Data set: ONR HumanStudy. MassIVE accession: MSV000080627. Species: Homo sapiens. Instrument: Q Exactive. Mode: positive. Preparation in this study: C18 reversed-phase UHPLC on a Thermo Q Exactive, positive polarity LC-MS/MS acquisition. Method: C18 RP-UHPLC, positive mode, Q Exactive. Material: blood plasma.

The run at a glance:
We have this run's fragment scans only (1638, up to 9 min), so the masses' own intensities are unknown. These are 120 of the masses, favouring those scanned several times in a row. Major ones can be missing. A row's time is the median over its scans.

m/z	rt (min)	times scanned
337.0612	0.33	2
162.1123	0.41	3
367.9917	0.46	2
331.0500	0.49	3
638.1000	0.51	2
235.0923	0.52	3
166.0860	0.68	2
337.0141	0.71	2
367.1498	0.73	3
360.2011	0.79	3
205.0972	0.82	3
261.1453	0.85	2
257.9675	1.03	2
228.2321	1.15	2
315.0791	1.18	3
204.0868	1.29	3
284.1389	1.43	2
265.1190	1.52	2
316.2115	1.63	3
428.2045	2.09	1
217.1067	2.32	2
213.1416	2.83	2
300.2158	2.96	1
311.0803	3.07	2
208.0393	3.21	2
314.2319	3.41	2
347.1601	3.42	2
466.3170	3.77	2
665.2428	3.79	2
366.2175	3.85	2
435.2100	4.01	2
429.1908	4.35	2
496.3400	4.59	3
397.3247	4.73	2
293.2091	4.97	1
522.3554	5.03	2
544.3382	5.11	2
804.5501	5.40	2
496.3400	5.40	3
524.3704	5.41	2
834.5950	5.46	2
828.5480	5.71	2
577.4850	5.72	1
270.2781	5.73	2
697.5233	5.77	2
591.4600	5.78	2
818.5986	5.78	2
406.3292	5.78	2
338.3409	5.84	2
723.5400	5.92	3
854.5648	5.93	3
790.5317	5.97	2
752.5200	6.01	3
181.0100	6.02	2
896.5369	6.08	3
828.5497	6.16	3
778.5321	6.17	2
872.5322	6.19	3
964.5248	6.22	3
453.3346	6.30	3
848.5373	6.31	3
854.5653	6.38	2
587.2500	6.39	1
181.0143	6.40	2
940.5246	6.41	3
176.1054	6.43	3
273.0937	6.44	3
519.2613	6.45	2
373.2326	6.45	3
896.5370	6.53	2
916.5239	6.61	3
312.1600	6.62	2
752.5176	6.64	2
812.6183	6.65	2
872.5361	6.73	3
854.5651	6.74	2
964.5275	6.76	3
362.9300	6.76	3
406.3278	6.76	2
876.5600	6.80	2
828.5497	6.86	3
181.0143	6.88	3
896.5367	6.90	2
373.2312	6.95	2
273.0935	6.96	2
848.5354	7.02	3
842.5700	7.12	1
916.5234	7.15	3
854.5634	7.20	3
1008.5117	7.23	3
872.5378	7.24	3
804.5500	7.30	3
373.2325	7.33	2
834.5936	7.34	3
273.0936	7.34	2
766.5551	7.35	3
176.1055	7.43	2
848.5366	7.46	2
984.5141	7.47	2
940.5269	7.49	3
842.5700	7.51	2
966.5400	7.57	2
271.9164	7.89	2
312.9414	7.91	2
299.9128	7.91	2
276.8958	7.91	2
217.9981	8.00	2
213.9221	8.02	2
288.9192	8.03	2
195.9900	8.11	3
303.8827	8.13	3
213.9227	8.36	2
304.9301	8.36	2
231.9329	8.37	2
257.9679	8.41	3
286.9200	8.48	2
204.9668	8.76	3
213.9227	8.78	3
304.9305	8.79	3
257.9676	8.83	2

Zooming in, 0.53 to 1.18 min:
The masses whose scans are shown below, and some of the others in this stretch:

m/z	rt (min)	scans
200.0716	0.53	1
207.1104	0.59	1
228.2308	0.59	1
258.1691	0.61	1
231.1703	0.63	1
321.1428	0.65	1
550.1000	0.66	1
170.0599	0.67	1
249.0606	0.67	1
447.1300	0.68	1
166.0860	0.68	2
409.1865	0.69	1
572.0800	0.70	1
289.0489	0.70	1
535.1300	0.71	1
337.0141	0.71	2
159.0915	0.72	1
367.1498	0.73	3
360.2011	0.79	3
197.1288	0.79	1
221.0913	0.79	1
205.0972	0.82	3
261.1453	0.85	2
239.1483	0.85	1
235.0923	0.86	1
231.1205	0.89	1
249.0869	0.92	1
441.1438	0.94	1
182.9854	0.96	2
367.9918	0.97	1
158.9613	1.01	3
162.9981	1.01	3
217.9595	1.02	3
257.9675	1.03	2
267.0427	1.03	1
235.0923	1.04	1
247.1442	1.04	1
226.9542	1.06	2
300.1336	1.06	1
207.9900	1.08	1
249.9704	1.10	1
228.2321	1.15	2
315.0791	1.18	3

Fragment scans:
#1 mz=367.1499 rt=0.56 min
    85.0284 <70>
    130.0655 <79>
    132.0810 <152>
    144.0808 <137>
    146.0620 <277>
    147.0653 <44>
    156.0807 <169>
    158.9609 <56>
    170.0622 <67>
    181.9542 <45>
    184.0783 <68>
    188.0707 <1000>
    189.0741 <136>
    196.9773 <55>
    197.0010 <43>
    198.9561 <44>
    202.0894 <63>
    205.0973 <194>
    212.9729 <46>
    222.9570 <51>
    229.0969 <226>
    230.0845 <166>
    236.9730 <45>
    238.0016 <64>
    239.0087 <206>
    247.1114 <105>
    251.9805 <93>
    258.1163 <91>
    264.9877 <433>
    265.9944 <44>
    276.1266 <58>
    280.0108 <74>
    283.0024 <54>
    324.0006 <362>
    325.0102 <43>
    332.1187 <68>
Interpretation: [M+H]+ of C17H22N2O7; best candidate, uncertain: Tryptophan 2-C-mannoside, NC(Cc1c(C2OC(CO)C(O)C(O)C2O)[nH]c2ccccc12)C(=O)O.
Structure candidates for C17H22N2O7 [M+H]+, most likely first:
54% Tryptophan 2-C-mannoside, NC(Cc1c(C2OC(CO)C(O)C(O)C2O)[nH]c2ccccc12)C(=O)O
17% 1-beta-D-Glucopyranosyl-L-tryptophan, NC(Cc1cn(C2OC(CO)C(O)C(O)C2O)c2ccccc12)C(=O)O
29% none of these
Peaks:
85.0284 C4H5O2+
130.0655 C9H8N+
132.0810 C9H10N+
144.0808 C10H10N+
156.0807 C11H10N+
188.0707 C11H10NO2+
205.0973 C11H13N2O2+
229.0969 C13H13N2O2+
230.0845 C16H10N2+•

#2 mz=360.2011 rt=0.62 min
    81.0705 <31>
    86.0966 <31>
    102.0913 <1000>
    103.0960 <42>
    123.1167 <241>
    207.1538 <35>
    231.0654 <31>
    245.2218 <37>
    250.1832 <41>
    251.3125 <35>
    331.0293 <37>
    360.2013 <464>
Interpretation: Ion C17H30NO7+, likely [M+H]+ of C17H29NO7; structure open.
Structure candidates for C17H29NO7 [M+H]+, most likely first:
13% CC1(C)CC(OC(=O)CC(CC(=O)O)C(=O)O)CC(C)(C)N1CCO (in silico)
87% none of these
Peaks:
102.0913 C5H12NO+
123.1167 C9H15+
360.2013 precursor

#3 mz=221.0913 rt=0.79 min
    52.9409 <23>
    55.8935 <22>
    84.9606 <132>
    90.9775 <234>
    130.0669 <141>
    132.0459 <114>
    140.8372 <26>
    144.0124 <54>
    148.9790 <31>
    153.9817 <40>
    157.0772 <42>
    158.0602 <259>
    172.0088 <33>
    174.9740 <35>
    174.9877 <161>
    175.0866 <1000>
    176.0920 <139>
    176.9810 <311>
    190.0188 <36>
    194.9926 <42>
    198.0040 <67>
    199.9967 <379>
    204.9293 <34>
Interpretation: Best ion formula, uncertain: C11H13N2O3+. A better scan would help confirm this. Some main peaks are unassigned, so the spectrum may be mixed.

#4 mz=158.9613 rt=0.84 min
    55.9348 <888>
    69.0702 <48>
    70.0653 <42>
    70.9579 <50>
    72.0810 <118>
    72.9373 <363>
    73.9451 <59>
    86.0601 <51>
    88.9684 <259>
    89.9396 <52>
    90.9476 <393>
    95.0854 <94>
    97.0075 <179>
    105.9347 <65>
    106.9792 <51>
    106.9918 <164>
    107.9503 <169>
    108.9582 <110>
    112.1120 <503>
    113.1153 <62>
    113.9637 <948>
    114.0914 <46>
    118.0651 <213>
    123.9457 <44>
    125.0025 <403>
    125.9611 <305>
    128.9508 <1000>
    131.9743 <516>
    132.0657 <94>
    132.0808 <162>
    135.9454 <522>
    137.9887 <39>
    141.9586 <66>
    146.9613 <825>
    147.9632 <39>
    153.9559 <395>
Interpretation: Reads as salt cluster ion.

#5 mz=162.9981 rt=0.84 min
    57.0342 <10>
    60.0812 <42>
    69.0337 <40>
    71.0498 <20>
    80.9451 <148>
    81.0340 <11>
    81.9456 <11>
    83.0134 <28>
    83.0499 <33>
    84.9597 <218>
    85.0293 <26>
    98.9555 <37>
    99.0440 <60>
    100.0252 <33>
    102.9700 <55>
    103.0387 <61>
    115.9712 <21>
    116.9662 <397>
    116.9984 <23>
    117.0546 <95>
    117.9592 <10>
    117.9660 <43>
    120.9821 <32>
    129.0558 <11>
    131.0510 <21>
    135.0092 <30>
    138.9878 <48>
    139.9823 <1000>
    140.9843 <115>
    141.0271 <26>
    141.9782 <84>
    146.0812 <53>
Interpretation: Reads as inorganic or metal-containing ion. A better scan would help confirm this.

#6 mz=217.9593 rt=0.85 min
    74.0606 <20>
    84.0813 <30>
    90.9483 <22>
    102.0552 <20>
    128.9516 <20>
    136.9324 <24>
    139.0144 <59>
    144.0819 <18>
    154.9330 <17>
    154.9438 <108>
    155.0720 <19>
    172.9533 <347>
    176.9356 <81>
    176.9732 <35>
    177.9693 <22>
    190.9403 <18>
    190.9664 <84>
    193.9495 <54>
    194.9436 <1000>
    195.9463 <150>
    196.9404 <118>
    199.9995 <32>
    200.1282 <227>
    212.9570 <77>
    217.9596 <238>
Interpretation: Reads as inorganic or metal-containing ion.

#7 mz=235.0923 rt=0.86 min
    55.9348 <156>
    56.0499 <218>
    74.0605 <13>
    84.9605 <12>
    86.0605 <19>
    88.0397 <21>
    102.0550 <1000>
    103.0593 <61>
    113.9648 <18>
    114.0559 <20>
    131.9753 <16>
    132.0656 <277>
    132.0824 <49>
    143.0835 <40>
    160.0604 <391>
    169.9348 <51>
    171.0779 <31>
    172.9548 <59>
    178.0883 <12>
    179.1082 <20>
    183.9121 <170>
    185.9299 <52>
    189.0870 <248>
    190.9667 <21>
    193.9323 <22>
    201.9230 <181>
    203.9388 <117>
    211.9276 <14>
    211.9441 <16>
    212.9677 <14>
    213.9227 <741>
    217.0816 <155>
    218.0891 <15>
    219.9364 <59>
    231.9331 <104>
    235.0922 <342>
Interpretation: [M+H]+ of C8H14N2O6, probably Ethylenediaminetriacetic acid, O=C(O)CNCCN(CC(=O)O)CC(=O)O. Likely class: Carboxylic acids and derivatives.
Structure candidates for C8H14N2O6 [M+H]+, most likely first:
72% Ethylenediaminetriacetic acid, O=C(O)CNCCN(CC(=O)O)CC(=O)O
28% none of these
Peaks:
56.0499 C3H6N+
102.0550 C4H8NO2+ (piece *CCNCC(=O)O)
132.0656 C5H10NO3+
160.0604 C6H10NO4+ (piece *CCN(CC(=O)O)CC(=O)O)
189.0870 C7H13N2O4+ (CH2O2 lost)
217.0816 C8H13N2O5+ (H2O lost)
235.0922 precursor

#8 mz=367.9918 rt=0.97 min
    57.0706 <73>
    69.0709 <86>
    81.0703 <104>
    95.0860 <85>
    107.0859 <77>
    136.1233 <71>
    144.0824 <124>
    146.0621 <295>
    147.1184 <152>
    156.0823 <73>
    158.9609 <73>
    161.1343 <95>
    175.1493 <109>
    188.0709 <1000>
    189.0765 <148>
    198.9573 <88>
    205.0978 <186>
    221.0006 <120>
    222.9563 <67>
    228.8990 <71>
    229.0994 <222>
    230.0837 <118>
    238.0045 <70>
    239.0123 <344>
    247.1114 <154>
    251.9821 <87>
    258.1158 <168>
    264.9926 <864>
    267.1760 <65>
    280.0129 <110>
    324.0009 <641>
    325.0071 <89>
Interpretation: Reads as metal adduct ion. A better scan would help confirm this.

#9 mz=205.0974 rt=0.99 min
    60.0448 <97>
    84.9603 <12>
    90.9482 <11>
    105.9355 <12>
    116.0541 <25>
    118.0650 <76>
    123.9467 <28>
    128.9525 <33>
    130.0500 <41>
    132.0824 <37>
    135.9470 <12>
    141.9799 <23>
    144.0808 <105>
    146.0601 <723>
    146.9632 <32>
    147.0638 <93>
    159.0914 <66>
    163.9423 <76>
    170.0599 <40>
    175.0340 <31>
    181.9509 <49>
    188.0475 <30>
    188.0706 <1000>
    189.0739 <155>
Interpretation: [M+H]+ of C11H12N2O2, probably Tryptophan, NC(Cc1c[nH]c2ccccc12)C(=O)O. Likely class: Indoles and derivatives.
Structure candidates for C11H12N2O2 [M+H]+, most likely first:
83% Tryptophan, NC(Cc1c[nH]c2ccccc12)C(=O)O
17% none of these
Peaks:
60.0448 C2H6NO+
118.0650 C8H8N+ (piece *c1c[nH]c2ccccc12)
144.0808 C10H10N+ (CH3NO2 lost)
146.0601 C9H8NO+ (C2H5NO lost)
159.0914 C10H11N2+ tryptophan immonium
188.0706 C11H10NO2+ (NH3 lost)

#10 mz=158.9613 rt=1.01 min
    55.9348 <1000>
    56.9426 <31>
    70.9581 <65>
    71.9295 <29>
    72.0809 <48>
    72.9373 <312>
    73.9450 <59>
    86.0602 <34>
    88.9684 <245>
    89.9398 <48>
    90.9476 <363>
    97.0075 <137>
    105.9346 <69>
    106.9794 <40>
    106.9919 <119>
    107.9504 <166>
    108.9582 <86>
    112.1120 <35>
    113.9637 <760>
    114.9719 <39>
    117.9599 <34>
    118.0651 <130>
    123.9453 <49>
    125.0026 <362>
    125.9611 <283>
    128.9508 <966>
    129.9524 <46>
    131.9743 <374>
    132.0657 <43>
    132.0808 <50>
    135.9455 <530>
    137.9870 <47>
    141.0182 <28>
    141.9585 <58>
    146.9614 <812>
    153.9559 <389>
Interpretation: Reads as salt cluster ion.

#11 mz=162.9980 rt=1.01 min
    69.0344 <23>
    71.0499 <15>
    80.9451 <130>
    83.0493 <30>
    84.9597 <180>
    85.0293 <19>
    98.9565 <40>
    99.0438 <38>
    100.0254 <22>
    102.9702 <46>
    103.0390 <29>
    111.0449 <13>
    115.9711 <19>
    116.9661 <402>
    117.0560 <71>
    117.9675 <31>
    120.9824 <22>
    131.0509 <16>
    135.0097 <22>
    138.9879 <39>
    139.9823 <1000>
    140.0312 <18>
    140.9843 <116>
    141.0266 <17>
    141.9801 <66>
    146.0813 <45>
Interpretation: Reads as inorganic or metal-containing ion. A better scan would help confirm this.

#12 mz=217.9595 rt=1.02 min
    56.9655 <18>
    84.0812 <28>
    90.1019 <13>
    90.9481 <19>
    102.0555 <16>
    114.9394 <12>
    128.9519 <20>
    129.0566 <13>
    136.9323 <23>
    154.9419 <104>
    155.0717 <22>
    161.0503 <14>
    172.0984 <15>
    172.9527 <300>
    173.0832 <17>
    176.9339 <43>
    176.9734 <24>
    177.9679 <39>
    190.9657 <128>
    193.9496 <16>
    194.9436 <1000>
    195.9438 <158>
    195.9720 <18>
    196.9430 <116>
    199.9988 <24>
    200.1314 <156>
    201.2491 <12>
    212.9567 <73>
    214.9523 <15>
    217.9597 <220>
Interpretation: Reads as inorganic or metal-containing ion.

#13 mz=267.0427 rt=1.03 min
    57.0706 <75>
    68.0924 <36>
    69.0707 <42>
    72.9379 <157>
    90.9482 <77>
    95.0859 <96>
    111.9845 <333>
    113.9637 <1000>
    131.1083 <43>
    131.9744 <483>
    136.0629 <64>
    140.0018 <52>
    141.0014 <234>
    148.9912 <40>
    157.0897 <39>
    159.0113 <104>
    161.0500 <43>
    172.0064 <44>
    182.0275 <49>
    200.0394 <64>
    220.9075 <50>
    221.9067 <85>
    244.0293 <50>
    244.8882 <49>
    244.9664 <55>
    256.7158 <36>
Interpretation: Probably not a sample metabolite as such: iron adduct ion, FeC10H15N2O3+.

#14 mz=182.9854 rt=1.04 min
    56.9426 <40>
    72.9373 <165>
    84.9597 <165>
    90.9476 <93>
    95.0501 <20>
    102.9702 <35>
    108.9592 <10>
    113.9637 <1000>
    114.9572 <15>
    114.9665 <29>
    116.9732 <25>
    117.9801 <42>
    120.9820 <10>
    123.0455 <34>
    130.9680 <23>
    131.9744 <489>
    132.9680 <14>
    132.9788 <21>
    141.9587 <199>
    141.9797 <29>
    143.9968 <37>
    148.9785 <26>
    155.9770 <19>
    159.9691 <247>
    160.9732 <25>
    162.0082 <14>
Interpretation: Reads as inorganic or metal-containing ion.

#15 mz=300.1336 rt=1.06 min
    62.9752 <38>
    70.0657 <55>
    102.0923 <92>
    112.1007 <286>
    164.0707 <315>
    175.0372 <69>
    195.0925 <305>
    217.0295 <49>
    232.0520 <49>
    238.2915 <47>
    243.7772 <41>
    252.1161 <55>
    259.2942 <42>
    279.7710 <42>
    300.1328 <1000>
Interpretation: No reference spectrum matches. No confident formula. Small ions: 102.0923 C5H12NO+, 70.0657 C4H8N+. Possible markers: 70.0657 (proline immonium).

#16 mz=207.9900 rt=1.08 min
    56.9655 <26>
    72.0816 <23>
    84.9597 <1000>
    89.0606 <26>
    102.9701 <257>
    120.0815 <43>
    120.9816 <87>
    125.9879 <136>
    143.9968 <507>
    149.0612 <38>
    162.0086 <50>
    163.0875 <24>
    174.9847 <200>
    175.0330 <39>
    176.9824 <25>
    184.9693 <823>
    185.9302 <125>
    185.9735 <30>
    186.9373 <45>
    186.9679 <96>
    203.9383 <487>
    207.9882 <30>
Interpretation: Reads as inorganic or metal-containing ion.

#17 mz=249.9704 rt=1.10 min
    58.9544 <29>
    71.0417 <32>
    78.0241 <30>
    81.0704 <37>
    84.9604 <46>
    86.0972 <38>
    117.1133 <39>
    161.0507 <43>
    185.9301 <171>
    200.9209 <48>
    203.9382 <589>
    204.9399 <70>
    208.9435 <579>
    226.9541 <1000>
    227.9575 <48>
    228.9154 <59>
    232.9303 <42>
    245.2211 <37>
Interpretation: Reads as inorganic or metal-containing ion.

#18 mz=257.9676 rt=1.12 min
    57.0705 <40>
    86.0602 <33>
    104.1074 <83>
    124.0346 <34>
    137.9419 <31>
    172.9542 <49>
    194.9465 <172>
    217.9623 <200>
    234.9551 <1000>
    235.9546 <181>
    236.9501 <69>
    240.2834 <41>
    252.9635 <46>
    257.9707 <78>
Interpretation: Reads as inorganic or metal-containing ion.

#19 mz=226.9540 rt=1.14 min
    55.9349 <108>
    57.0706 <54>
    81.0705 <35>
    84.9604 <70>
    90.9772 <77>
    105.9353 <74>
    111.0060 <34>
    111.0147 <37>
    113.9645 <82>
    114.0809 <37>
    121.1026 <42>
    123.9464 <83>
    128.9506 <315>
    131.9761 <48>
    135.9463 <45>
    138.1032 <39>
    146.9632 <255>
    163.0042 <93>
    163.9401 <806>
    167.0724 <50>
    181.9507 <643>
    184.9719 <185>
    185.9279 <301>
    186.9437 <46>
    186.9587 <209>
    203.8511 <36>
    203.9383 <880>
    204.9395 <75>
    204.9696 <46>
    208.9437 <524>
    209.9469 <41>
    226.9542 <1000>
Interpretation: Reads as salt cluster ion.

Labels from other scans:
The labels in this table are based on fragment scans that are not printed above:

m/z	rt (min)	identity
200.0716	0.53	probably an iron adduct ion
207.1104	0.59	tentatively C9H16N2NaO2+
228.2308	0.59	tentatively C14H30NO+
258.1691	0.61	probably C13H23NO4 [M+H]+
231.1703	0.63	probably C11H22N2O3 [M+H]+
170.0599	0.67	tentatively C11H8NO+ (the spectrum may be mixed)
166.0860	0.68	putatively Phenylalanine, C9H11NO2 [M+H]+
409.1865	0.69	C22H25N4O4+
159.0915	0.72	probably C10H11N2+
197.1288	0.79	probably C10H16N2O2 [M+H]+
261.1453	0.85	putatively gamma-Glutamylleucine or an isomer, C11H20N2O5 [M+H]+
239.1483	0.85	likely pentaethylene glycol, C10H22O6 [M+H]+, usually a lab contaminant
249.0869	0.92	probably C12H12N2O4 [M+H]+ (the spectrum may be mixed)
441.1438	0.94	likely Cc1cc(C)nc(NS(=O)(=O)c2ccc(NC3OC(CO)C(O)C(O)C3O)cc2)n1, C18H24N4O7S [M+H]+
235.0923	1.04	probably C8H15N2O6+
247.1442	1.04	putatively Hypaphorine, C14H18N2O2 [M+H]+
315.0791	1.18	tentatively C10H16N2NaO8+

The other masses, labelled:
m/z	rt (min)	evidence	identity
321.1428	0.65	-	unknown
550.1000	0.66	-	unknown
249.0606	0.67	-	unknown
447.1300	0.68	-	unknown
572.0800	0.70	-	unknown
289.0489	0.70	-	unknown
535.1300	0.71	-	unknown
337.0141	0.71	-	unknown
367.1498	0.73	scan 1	tentatively Tryptophan 2-C-mannoside, C17H22N2O7 [M+H]+
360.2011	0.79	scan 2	probably C17H29NO7 [M+H]+
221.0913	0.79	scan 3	tentatively C11H13N2O3+ (the spectrum may be mixed)
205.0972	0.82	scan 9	likely Tryptophan, C11H12N2O2 [M+H]+
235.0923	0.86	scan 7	likely Ethylenediaminetriacetic acid, C8H14N2O6 [M+H]+
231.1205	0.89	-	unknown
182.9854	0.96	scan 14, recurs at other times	probably an inorganic or metal-containing ion (perhaps background, or a peak's tail)
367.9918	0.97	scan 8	probably a metal adduct ion
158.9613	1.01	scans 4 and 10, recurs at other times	probably a salt cluster ion (perhaps background, or a peak's tail)
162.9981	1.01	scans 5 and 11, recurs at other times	probably an inorganic or metal-containing ion (perhaps background, or a peak's tail)
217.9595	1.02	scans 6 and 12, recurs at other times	probably an inorganic or metal-containing ion (perhaps background, or a peak's tail)
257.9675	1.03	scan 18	probably an inorganic or metal-containing ion
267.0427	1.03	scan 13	probably an iron adduct ion
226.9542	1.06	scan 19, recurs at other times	probably a salt cluster ion (perhaps background, or a peak's tail)
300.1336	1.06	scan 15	unknown
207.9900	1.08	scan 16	probably an inorganic or metal-containing ion
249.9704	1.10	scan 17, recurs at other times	probably an inorganic or metal-containing ion (perhaps background, or a peak's tail)
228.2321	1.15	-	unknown